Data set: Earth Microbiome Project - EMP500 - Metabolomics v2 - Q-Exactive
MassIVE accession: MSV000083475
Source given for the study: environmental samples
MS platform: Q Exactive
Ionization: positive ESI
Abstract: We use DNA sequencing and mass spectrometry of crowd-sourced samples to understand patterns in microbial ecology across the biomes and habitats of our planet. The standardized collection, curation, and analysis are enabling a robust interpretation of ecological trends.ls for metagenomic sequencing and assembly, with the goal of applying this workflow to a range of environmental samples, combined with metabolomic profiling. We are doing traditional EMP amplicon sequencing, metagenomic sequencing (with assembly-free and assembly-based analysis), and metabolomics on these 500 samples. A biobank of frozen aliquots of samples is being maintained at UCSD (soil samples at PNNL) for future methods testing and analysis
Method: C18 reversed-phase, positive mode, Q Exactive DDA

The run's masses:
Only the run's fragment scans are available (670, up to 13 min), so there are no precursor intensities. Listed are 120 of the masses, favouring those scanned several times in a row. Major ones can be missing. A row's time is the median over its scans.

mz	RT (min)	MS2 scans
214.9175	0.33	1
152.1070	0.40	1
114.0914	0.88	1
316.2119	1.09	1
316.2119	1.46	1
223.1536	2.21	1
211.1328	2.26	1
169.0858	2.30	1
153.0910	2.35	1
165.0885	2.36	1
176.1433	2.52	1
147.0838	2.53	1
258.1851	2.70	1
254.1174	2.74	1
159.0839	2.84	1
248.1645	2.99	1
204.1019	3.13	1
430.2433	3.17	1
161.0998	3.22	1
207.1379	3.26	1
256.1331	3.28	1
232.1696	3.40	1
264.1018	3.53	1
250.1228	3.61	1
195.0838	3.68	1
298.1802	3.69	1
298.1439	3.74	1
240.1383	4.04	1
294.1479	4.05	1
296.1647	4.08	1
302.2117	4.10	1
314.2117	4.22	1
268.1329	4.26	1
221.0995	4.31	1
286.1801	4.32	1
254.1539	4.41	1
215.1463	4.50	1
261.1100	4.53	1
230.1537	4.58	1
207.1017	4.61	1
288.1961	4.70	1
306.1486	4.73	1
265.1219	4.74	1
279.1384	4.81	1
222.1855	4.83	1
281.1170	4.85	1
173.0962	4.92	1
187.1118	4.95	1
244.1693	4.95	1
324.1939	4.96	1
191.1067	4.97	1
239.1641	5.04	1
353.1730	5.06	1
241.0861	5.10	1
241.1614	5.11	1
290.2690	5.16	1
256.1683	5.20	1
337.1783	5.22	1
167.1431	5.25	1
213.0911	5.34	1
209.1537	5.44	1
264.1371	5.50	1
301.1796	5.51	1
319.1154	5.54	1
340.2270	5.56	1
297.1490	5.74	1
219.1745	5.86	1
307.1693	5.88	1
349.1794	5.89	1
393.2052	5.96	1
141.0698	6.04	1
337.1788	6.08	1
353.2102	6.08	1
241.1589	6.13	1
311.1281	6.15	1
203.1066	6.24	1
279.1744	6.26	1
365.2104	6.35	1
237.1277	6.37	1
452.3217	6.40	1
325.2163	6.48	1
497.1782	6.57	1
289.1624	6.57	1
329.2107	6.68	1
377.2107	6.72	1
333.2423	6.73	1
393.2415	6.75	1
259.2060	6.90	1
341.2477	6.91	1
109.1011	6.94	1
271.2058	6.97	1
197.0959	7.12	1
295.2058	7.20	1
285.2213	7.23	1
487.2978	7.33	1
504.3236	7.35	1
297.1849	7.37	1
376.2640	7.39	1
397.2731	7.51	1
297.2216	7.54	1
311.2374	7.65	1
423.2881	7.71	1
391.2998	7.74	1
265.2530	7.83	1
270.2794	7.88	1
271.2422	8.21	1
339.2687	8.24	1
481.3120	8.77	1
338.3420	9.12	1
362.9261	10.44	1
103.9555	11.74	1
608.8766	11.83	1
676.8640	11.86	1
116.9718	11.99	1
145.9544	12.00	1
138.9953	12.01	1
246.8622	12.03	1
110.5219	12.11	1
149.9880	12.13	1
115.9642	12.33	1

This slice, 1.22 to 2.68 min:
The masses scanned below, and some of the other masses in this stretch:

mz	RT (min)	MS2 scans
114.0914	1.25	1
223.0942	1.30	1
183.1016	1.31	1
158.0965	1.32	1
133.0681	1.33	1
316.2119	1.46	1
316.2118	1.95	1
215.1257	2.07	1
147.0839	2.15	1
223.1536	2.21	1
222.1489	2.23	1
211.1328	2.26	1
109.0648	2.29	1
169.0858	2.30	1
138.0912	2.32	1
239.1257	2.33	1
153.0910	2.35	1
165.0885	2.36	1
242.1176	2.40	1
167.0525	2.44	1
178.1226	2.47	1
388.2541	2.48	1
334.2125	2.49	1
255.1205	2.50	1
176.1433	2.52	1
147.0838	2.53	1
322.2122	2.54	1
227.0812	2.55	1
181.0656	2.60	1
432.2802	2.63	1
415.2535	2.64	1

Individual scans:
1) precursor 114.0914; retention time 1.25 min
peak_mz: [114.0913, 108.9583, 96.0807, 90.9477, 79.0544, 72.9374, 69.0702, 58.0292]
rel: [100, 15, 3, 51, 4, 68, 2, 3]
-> Ion formula probably C6H12NO+. Some main peaks are unassigned, so the spectrum may be mixed.

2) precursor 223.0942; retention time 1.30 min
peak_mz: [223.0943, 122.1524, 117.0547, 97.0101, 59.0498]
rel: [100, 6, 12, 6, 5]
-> C10H16NaO4+; most likely C10H16O4 as [M+Na]+. No structure assigned.
Peaks: 223.0943: precursor; 117.0547: C5H9O3+; 59.0498: C3H7O+
Candidates for C10H16O4 [M+Na]+, with the chance of each: CCOCC(C)C1OC(=O)C=C1OC (in silico): 0.07; dipropan-2-yl (E)-but-2-enedioate, CC(C)OC(=O)C=CC(=O)OC(C)C: 0.06; something else: 0.87

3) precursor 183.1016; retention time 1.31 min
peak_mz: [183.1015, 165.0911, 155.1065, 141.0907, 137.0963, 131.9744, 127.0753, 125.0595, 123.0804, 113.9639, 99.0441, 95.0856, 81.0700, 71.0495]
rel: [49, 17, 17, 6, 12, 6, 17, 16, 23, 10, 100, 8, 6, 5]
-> Ion formula C10H15O3+; adduct and structure open.
Peaks: 183.1015: precursor; 165.0911: C10H13O2+; 155.1065: C9H15O2+; 141.0907: C8H13O2+; 137.0963: C9H13O+; 127.0753: C7H11O2+; 125.0595: C7H9O2+; 123.0804: C8H11O+; 99.0441: C5H7O2+; 95.0856: C7H11+; 81.0700: C6H9+; 71.0495: C4H7O+

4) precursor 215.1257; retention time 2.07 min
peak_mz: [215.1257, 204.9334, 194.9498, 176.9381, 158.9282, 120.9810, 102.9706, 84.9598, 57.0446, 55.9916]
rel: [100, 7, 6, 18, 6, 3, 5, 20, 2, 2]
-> Reads as inorganic or metal-containing ion.

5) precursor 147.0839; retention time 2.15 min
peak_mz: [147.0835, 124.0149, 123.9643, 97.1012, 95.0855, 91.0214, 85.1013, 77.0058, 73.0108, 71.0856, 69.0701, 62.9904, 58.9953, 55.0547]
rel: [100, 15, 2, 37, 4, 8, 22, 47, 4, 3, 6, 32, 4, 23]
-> C7H15OS+; most likely C7H14OS as [M+H]+. No structure assigned.
Peaks: 147.0835: precursor; 97.1012: C7H13+; 95.0855: C7H11+; 91.0214: C3H7OS+; 85.1013: C6H13+; 77.0058: C2H5OS+; 73.0108: C3H5S+; 71.0856: C5H11+; 69.0701: C5H9+; 62.9904: CH3OS+; 58.9953: C2H3S+; 55.0547: C4H7+

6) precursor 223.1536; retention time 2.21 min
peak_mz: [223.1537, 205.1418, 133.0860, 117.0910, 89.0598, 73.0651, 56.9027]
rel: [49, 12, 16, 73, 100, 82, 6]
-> [M+H]+ of C10H22O5, probably 3,6,9,12-Tetraoxatetradecan-1-ol, CCOCCOCCOCCOCCO.
Peaks: 223.1537: precursor; 133.0860: C6H13O3+; 117.0910: C6H13O2+ (piece *CCOCCOCC); 89.0598: C4H9O2+; 73.0651: C4H9O+ (piece *CCOCC)
Candidates for C10H22O5 [M+H]+, with the chance of each: 3,6,9,12-Tetraoxatetradecan-1-ol, CCOCCOCCOCCOCCO: 0.80; something else: 0.20

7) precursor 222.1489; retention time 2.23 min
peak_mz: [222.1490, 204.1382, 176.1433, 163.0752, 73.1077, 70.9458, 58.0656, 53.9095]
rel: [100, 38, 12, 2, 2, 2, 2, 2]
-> Ion formula C13H20NO2+; adduct and structure open.
Peaks: 222.1490: precursor; 204.1382: C13H18NO+; 176.1433: C12H18N+; 163.0752: C10H11O2+; 58.0656: C3H8N+

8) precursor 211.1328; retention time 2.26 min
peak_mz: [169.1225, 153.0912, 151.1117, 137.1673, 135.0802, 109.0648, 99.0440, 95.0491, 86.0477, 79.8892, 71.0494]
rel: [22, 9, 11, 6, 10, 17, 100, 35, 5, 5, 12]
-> Ion formula C12H19O3+; adduct and structure open.
Peaks: 169.1225: C10H17O2+; 153.0912: C9H13O2+; 151.1117: C10H15O+; 135.0802: C9H11O+; 109.0648: C7H9O+; 99.0440: C5H7O2+; 95.0491: C6H7O+; 71.0494: C4H7O+

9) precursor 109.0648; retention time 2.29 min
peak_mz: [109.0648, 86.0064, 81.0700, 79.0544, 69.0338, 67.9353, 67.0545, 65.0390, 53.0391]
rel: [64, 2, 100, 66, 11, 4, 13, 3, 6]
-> Ion formula C7H9O+; adduct and structure open.
Peaks: 109.0648: precursor; 81.0700: C6H9+; 79.0544: C6H7+; 69.0338: C4H5O+; 67.0545: C5H7+; 53.0391: C4H5+

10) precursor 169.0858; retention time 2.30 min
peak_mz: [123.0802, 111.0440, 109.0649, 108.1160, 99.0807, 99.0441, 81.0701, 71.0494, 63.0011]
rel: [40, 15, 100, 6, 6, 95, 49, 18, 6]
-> Ion formula C9H13O3+; adduct and structure open.
Peaks: 123.0802: C8H11O+; 111.0440: C6H7O2+; 109.0649: C7H9O+; 99.0807: C6H11O+; 99.0441: C5H7O2+; 81.0701: C6H9+; 71.0494: C4H7O+

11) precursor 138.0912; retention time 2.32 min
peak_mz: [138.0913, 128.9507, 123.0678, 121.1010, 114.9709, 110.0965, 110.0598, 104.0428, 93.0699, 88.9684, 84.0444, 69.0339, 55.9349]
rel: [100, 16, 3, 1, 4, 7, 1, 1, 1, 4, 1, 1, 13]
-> Ion formula C8H12NO+; adduct and structure open.

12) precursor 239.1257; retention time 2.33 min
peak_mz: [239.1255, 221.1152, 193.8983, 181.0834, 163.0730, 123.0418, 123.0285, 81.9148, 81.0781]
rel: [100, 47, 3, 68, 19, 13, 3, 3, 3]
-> C11H20NaO4+; most likely C11H20O4 as [M+Na]+. No structure assigned.
Peaks: 239.1255: precursor; 221.1152: C11H18NaO3+; 181.0834: C8H14NaO3+; 163.0730: C8H12NaO2+; 123.0418: C5H8NaO2+

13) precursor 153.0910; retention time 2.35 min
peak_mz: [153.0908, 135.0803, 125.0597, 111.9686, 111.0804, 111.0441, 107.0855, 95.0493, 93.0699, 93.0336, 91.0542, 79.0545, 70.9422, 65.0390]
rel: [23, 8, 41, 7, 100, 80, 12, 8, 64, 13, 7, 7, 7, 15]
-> Ion formula C9H13O2+; adduct and structure open.
Peaks: 153.0908: precursor; 135.0803: C9H11O+; 125.0597: C7H9O2+; 111.0804: C7H11O+; 111.0441: C6H7O2+; 107.0855: C8H11+; 95.0493: C6H7O+; 93.0699: C7H9+; 93.0336: C6H5O+; 91.0542: C7H7+; 79.0545: C6H7+; 65.0390: C5H5+

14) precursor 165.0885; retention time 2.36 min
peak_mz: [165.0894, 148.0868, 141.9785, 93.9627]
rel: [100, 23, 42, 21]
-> Ion formula probably C8H14NaO2+. This scan alone may not settle the call.

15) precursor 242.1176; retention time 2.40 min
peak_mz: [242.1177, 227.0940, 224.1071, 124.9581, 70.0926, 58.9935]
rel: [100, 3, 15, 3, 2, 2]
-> Tentatively Mefenamic acid, Cc1cccc(Nc2ccccc2C(=O)O)c1C (C15H15NO2, [M+H]+).
Peaks: 242.1177: precursor; 227.0940: C14H13NO2+•; 224.1071: C15H14NO+
Candidates for C15H15NO2 [M+H]+, with the chance of each: Mefenamic acid, Cc1cccc(Nc2ccccc2C(=O)O)c1C: 0.51; something else: 0.49

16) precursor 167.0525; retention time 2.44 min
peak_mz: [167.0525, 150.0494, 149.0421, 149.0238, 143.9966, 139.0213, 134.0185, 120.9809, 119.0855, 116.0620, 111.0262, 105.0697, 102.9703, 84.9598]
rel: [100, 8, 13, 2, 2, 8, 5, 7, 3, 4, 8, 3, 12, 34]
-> Ion formula C9H11OS+; adduct and structure open. This scan alone may not settle the call.

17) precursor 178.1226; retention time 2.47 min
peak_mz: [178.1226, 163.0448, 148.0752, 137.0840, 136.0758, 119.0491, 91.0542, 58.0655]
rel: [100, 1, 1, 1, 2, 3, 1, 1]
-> Ion formula C11H16NO+; adduct and structure open.
Peaks: 178.1226: precursor; 148.0752: C9H10NO+; 137.0840: C8H11NO+•; 136.0758: C8H10NO+; 119.0491: C8H7O+; 91.0542: C7H7+; 58.0655: C3H8N+
Candidates for C11H16NO [M]+, with the chance of each: (2-formylphenyl)methyl-trimethylazanium, C[N+](C)(C)Cc1ccccc1C=O: 0.24; trimethyl(phenacyl)azanium, C[N+](C)(C)CC(=O)c1ccccc1: 0.14; (3-formylphenyl)methyl-trimethylazanium, C[N+](C)(C)Cc1cccc(C=O)c1: 0.10; (4-formylphenyl)methyl-trimethylazanium, C[N+](C)(C)Cc1ccc(C=O)cc1: 0.06; something else: 0.46

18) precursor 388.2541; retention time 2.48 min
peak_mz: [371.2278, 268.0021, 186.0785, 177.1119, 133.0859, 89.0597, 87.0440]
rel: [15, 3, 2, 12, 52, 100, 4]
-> [M+NH4]+ of C16H34O9: Octaethylene glycol, OCCOCCOCCOCCOCCOCCOCCOCCO.
Peaks: 371.2278: C16H35O9+; 177.1119: C8H17O4+ (piece *CCOCCOCCOCCO); 133.0859: C6H13O3+ (piece *CCOCCOCCO); 89.0597: C4H9O2+ (piece *CCOCCO)
Candidates for C16H34O9 [M+NH4]+, with the chance of each: Octaethylene glycol, OCCOCCOCCOCCOCCOCCOCCOCCO: 0.90; something else: 0.10

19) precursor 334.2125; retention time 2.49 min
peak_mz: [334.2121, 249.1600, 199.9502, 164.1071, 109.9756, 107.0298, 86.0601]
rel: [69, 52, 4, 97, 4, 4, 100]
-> C18H28N3O3+; most likely C18H27N3O3 as [M+H]+. No structure assigned.
Peaks: 334.2121: precursor; 249.1600: C14H21N2O2+; 164.1071: C10H14NO+; 86.0601: C4H8NO+

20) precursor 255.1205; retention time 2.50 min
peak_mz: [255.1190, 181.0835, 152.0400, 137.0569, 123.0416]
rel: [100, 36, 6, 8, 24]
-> Ion formula C11H20NaO5+; adduct and structure open.
Peaks: 255.1190: precursor; 181.0835: C8H14NaO3+; 137.0569: C6H10NaO2+; 123.0416: C5H8NaO2+

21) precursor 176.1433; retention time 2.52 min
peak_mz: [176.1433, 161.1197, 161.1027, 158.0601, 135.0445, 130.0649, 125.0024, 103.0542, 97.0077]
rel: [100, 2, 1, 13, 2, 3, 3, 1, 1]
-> Small ions: 103.0542 C8H7+.

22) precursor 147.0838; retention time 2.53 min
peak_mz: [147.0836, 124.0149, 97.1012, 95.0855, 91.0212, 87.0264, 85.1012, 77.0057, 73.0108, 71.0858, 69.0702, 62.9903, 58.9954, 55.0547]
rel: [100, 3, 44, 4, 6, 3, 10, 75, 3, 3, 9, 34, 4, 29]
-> C7H15OS+; most likely C7H14OS as [M+H]+. No structure assigned.
Peaks: 147.0836: precursor; 97.1012: C7H13+; 95.0855: C7H11+; 91.0212: C3H7OS+; 85.1012: C6H13+; 77.0057: C2H5OS+; 73.0108: C3H5S+; 69.0702: C5H9+; 62.9903: CH3OS+; 58.9954: C2H3S+; 55.0547: C4H7+

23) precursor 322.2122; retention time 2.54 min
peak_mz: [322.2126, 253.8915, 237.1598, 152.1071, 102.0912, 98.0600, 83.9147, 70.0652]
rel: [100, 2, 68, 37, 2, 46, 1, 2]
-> C17H28N3O3+; most likely C17H27N3O3 as [M+H]+. No structure assigned.
Peaks: 322.2126: precursor; 237.1598: C13H21N2O2+; 152.1071: C9H14NO+; 98.0600: C5H8NO+

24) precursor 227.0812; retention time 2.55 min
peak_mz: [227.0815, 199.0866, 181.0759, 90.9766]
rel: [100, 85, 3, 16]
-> C13H11N2O2+; most likely C13H10N2O2 as [M+H]+. No structure assigned.
Peaks: 227.0815: precursor; 199.0866: C12H11N2O+

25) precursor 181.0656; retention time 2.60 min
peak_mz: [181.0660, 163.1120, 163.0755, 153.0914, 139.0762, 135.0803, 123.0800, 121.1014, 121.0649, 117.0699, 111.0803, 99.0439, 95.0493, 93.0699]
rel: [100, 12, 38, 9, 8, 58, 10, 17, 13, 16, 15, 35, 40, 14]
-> Ion formula probably C8H14NaOS+. Another ion of the same compound would help confirm this.

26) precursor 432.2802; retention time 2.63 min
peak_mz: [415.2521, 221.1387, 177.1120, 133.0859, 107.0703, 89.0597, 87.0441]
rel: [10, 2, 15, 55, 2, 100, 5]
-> [M+NH4]+ of C18H38O10, probably Nonaethylene glycol, OCCOCCOCCOCCOCCOCCOCCOCCOCCO.
Peaks: 177.1120: C8H17O4+ (piece *CCOCCOCCOCCO); 133.0859: C6H13O3+ (piece *CCOCCOCCO); 89.0597: C4H9O2+ (piece *CCOCCO); 87.0441: C4H7O2+
Candidates for C18H38O10 [M+NH4]+, with the chance of each: Nonaethylene glycol, OCCOCCOCCOCCOCCOCCOCCOCCOCCO: 0.88; something else: 0.12

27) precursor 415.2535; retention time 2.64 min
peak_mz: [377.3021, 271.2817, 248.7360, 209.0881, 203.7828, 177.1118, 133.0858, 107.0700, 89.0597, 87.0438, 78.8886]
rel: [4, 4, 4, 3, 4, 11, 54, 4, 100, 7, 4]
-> Elutes with scan 26, and together they fit one molecule, C18H38O10, as [M+NH4]+ there and [M+H]+ here. [M+H]+ of C18H38O10: Nonaethylene glycol, OCCOCCOCCOCCOCCOCCOCCOCCOCCO. Likely class: Organooxygen compounds.
Peaks: 177.1118: C8H17O4+ (piece *CCOCCOCCOCCO); 133.0858: C6H13O3+ (piece *CCOCCOCCO); 107.0700: C4H11O3+ (piece *OCCOCCO); 89.0597: C4H9O2+ (piece *CCOCCO); 87.0438: C4H7O2+
Candidates for C18H38O10 [M+H]+, with the chance of each: Nonaethylene glycol, OCCOCCOCCOCCOCCOCCOCCOCCOCCO: 0.92; something else: 0.08

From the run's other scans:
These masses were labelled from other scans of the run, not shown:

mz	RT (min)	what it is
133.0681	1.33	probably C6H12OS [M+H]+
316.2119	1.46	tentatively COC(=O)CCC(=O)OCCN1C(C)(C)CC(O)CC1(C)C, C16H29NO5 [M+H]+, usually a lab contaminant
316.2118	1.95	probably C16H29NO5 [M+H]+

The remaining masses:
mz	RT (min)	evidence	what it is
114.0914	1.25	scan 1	tentatively C6H12NO+ (the spectrum may be mixed)
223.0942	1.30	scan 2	probably C10H16O4 [M+Na]+
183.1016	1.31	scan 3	C10H15O3+
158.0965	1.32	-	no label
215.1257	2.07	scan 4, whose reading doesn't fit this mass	no label
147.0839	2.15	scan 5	probably C7H14OS [M+H]+
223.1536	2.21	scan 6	likely 3,6,9,12-Tetraoxatetradecan-1-ol, C10H22O5 [M+H]+, usually a lab contaminant
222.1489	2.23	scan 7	C13H20NO2+
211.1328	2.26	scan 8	C12H19O3+
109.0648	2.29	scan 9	C7H9O+
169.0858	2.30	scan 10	C9H13O3+
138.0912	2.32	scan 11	probably C8H12NO+
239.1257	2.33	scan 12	probably C11H20O4 [M+Na]+
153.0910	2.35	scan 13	C9H13O2+
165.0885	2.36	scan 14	tentatively C8H14NaO2+
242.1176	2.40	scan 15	tentatively Mefenamic acid, C15H15NO2 [M+H]+
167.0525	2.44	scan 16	probably C9H11OS+
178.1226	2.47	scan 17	C11H16NO+
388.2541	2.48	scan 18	Octaethylene glycol, C16H34O9 [M+NH4]+, usually a lab contaminant
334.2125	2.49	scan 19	probably C18H27N3O3 [M+H]+
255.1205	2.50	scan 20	C11H20NaO5+
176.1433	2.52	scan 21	no label
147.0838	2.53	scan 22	probably C7H14OS [M+H]+
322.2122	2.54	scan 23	probably C17H27N3O3 [M+H]+
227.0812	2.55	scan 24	probably C13H10N2O2 [M+H]+
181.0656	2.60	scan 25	tentatively C8H14NaOS+
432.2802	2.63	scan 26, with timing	probably [M+NH4]+ of the molecule that gives 415.2535 (Nonaethylene glycol), usually a lab contaminant
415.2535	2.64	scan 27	Nonaethylene glycol, C18H38O10 [M+H]+, usually a lab contaminant

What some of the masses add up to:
- At 2.64 min, 2 masses probably come from one molecule, Nonaethylene glycol (C18H38O10), usually a lab contaminant: 415.2535 [M+H]+ and 432.2802 [M+NH4]+.